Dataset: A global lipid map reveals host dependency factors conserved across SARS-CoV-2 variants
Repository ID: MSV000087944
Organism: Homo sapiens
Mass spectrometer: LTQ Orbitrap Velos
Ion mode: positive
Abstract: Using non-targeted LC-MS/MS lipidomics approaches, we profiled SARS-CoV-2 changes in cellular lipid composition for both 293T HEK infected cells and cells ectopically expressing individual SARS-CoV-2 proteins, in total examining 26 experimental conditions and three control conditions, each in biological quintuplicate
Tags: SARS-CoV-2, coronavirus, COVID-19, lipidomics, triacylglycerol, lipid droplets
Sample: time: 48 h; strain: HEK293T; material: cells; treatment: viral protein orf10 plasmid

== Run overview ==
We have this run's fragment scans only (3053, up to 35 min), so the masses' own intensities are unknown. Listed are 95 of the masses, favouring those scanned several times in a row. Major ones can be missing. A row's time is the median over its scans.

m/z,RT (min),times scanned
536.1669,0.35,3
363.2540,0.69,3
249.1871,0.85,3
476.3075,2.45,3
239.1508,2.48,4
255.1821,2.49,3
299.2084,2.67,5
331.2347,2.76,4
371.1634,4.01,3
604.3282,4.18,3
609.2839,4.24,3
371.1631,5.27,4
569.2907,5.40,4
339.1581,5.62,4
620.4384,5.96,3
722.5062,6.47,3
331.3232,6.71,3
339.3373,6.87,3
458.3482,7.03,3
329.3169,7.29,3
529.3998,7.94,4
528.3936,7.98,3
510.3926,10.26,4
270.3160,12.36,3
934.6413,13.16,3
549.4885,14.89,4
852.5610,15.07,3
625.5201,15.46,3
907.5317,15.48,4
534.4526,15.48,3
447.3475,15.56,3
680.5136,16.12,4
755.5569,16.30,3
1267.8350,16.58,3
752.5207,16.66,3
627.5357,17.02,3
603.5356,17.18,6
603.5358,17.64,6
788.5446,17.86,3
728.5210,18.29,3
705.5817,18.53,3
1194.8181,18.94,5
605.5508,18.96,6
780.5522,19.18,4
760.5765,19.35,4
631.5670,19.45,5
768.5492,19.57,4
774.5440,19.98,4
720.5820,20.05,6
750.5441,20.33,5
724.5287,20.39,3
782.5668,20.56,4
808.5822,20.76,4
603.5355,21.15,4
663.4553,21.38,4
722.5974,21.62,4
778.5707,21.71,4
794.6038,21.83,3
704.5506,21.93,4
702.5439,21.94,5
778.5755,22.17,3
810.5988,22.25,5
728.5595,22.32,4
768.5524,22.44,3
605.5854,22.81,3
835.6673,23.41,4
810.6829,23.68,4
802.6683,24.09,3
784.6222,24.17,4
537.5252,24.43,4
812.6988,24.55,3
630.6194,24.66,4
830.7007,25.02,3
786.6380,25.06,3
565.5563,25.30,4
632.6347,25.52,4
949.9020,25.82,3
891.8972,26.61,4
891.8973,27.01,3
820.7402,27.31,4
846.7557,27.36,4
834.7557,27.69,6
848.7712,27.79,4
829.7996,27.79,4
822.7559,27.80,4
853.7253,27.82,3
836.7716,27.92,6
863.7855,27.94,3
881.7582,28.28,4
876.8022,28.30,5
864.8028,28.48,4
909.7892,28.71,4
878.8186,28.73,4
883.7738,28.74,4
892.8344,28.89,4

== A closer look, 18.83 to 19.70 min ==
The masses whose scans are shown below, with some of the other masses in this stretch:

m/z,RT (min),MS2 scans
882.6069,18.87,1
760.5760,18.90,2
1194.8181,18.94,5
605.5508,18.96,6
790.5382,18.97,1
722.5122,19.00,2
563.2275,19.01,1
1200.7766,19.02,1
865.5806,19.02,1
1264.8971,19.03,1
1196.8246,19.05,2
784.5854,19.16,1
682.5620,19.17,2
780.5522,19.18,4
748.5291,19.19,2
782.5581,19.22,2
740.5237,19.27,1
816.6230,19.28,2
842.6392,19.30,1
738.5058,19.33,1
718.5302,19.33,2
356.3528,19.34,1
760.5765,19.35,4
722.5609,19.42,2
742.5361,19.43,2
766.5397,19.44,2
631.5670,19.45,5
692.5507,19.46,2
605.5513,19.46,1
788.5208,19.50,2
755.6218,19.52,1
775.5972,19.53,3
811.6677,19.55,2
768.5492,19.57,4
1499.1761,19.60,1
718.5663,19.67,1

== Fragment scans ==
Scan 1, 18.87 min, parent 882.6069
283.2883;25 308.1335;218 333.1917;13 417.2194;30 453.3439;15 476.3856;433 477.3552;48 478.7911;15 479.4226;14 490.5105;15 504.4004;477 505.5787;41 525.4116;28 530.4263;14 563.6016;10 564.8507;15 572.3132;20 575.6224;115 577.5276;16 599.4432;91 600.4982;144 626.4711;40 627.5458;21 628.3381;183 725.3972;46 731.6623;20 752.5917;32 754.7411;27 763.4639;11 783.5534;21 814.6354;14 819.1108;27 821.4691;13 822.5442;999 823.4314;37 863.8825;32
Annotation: Best ion formula, uncertain: C45H89NO13P+. This ion alone may not settle the call.

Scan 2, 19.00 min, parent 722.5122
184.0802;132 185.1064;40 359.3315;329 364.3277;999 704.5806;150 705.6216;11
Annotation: Best ion formula, uncertain: C41H73NO7P+. A better scan would help confirm this.

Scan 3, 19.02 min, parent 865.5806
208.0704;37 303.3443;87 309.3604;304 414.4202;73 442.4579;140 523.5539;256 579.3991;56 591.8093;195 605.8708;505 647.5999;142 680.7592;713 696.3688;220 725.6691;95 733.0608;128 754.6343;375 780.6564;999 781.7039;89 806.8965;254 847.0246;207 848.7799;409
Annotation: Best ion formula, uncertain: C45H86O13P+. This ion alone may not settle the call. Much of the strong signal is not assigned to this ion.

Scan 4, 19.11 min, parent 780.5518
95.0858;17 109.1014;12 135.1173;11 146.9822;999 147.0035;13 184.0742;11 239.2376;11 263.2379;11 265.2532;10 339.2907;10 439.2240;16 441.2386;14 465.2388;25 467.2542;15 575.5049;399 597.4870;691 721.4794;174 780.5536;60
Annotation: Likely formula C42H80NO8P ([M+Na]+, ion C42H80NNaO8P+). Estimated probability 0.83. Class: Glycerophospholipids.
Peak formulas, by exact mass: m/z 146.9822 C2H5NaO4P+; m/z 575.5049 C37H67O4+; m/z 721.4794 C39H71NaO8P+ (loss of C3H9N); m/z 780.5536 C42H80NNaO8P+ precursor

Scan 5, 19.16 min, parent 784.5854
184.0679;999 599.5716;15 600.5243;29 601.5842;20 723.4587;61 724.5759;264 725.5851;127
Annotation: Ion formula C44H83NO8P+; adduct and structure open. Much of the strong signal is not assigned to this ion.

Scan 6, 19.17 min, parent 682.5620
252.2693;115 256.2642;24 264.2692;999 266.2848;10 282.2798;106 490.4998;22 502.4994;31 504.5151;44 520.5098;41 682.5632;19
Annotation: Probably HexCer 34:1;O2, C40H77NO8, as [M+H-H2O]+. Estimated probability 0.81.
Peak formulas, by exact mass: m/z 252.2693 C17H34N+; m/z 264.2692 C18H34N+; m/z 282.2798 C18H36NO+; m/z 504.5151 C34H66NO+; m/z 520.5098 C34H66NO2+; m/z 682.5632 C40H76NO7+ precursor

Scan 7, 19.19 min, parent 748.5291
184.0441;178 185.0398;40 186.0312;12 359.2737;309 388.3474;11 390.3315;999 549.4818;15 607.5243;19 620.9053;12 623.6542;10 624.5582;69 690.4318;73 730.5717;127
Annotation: Best ion formula, uncertain: C43H75NO7P+. A better scan would help confirm this.

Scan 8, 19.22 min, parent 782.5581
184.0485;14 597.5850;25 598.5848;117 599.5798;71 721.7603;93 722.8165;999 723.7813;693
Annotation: Best ion formula, uncertain: C42H80NNaO8P+. What was isolated is the M+2 isotope of that ion.

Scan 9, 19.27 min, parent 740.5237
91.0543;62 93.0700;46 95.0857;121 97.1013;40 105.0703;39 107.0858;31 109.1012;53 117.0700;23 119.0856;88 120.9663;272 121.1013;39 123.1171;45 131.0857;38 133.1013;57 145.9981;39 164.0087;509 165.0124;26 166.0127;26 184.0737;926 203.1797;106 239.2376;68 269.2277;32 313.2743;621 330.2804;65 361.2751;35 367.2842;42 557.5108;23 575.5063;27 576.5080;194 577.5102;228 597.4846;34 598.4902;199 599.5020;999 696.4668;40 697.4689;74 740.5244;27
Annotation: Ion formula C41H75NO8P+; adduct and structure open. Estimated probability 1.00. Class: Glycerophospholipids.
Peak formulas, by exact mass: m/z 91.0543 C7H7+; m/z 93.0700 C7H9+; m/z 95.0857 C7H11+; m/z 97.1013 C7H13+; m/z 109.1012 C8H13+; m/z 119.0856 C9H11+; m/z 123.1171 C9H15+; m/z 133.1013 C10H13+; m/z 184.0737 C5H15NO4P+; m/z 203.1797 C15H23+; m/z 239.2376 C16H31O+; m/z 313.2743 C19H37O3+; m/z 330.2804 C22H36NO+; m/z 367.2842 C22H39O4+; m/z 740.5244 C41H75NO8P+ precursor

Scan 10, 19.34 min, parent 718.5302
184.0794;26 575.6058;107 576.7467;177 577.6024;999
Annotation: Best ion formula, uncertain: C39H75NO8P+. What was isolated is the M+2 isotope of that ion.

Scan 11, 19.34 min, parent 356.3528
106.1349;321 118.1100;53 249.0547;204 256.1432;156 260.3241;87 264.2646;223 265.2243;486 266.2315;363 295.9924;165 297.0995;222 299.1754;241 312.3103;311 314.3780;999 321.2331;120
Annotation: Best ion formula, uncertain: C22H46NO2+. Much of the strong signal is not assigned to this ion.

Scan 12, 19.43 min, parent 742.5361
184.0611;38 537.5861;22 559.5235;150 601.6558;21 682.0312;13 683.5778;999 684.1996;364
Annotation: Best ion formula, uncertain: C39H78NNaO8P+. A better scan would help confirm this. Much of the strong signal is not assigned to this ion.

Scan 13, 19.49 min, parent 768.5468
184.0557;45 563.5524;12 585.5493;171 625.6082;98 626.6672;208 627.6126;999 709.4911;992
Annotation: Best ion formula, uncertain: C43H77NO8P+. What was isolated is the M+2 isotope of that ion.

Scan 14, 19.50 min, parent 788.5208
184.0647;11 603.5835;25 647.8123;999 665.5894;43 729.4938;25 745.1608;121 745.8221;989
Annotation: Best ion formula, uncertain: C43H76NNaO8P+. A better scan would help confirm this. Much of the strong signal is not assigned to this ion.

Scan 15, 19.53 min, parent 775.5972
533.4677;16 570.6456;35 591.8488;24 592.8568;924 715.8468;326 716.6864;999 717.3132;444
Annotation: Best ion formula, uncertain: C42H84N2O8P+. Much of the strong signal is not assigned to this ion.

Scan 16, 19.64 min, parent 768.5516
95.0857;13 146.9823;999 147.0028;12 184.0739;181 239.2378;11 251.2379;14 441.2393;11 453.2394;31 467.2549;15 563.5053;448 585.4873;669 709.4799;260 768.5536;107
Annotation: Likely formula C41H80NO8P ([M+Na]+, ion C41H80NNaO8P+). Estimated probability 0.74. Class: Glycerophospholipids.
Peak formulas, by exact mass: m/z 146.9823 C2H5NaO4P+; m/z 563.5053 C36H67O4+; m/z 709.4799 C38H71NaO8P+ (loss of C3H9N); m/z 768.5536 C41H80NNaO8P+ precursor

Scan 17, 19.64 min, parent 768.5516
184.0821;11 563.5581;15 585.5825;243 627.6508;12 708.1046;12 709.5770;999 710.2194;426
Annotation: Best ion formula, uncertain: C41H80NNaO8P+. A better scan would help confirm this.

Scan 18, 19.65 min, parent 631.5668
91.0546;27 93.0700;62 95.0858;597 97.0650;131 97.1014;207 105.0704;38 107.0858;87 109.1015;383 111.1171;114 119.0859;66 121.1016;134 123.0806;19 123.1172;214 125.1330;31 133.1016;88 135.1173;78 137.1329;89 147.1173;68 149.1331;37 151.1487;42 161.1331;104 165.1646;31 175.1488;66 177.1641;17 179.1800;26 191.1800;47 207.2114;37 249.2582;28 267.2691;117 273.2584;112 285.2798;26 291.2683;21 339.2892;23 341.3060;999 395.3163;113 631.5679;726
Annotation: Likely formula C41H76O5 ([M+H-H2O]+, ion C41H75O4+). Estimated probability 0.91. Class: Glycerolipids.
Peak formulas, by exact mass: m/z 93.0700 C7H9+; m/z 95.0858 C7H11+; m/z 97.0650 C6H9O+; m/z 97.1014 C7H13+; m/z 107.0858 C8H11+; m/z 109.1015 C8H13+; m/z 111.1171 C8H15+; m/z 119.0859 C9H11+; m/z 121.1016 C9H13+; m/z 123.1172 C9H15+; m/z 133.1016 C10H13+; m/z 135.1173 C10H15+; m/z 137.1329 C10H17+; m/z 147.1173 C11H15+; m/z 151.1487 C11H19+; m/z 161.1331 C12H17+; m/z 175.1488 C13H19+; m/z 191.1800 C14H23+; m/z 267.2691 C18H35O+; m/z 273.2584 C20H33+; m/z 341.3060 C21H41O3+; m/z 395.3163 C24H43O4+; m/z 631.5679 C41H75O4+ precursor

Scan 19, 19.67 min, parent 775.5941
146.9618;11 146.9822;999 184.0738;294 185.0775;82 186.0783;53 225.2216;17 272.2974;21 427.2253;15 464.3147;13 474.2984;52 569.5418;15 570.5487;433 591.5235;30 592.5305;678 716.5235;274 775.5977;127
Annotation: Best ion formula, uncertain: C42H84N2O8P+. A better scan would help confirm this. Estimated probability 0.68.
Peak formulas, by exact mass: m/z 184.0738 C5H15NO4P+; m/z 474.2984 C24H45NO6P+; m/z 592.5305 C37H70NO4+; m/z 716.5235 C39H75NO8P+ (loss of C3H9N); m/z 775.5977 C42H84N2O8P+ precursor

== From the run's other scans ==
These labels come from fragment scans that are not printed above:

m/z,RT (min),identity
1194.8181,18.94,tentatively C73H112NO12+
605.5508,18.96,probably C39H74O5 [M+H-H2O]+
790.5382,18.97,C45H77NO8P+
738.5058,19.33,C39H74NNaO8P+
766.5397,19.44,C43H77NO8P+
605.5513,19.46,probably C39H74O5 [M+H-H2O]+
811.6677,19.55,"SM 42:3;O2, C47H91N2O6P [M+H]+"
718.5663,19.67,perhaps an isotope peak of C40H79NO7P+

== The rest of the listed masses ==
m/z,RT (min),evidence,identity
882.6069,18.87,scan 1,tentatively C45H89NO13P+
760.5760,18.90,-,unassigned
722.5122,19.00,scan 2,tentatively C41H73NO7P+
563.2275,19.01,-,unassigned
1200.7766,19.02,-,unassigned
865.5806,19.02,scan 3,tentatively C45H86O13P+ (the spectrum may be mixed)
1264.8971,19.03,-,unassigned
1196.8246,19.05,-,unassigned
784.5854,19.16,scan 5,probably C44H83NO8P+ (the spectrum may be mixed)
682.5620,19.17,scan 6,"likely HexCer 34:1;O2, C40H77NO8 [M+H-H2O]+"
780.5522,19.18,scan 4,probably C42H80NO8P [M+Na]+
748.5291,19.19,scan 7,tentatively C43H75NO7P+
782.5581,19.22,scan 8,perhaps an isotope peak of C42H80NNaO8P+
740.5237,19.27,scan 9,C41H75NO8P+
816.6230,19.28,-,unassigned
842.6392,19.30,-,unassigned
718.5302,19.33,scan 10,perhaps an isotope peak of C39H75NO8P+
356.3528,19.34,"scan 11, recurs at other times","tentatively C22H46NO2+ (the spectrum may be mixed) (perhaps background, or a peak's tail)"
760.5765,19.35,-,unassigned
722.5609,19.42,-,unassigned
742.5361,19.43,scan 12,tentatively C39H78NNaO8P+ (the spectrum may be mixed)
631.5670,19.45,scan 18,probably C41H76O5 [M+H-H2O]+
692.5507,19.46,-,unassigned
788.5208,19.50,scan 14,tentatively C43H76NNaO8P+ (the spectrum may be mixed)
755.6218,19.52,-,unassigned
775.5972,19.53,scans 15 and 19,tentatively C42H84N2O8P+ (the spectrum may be mixed)
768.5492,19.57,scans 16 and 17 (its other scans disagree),probably C41H80NO8P [M+Na]+
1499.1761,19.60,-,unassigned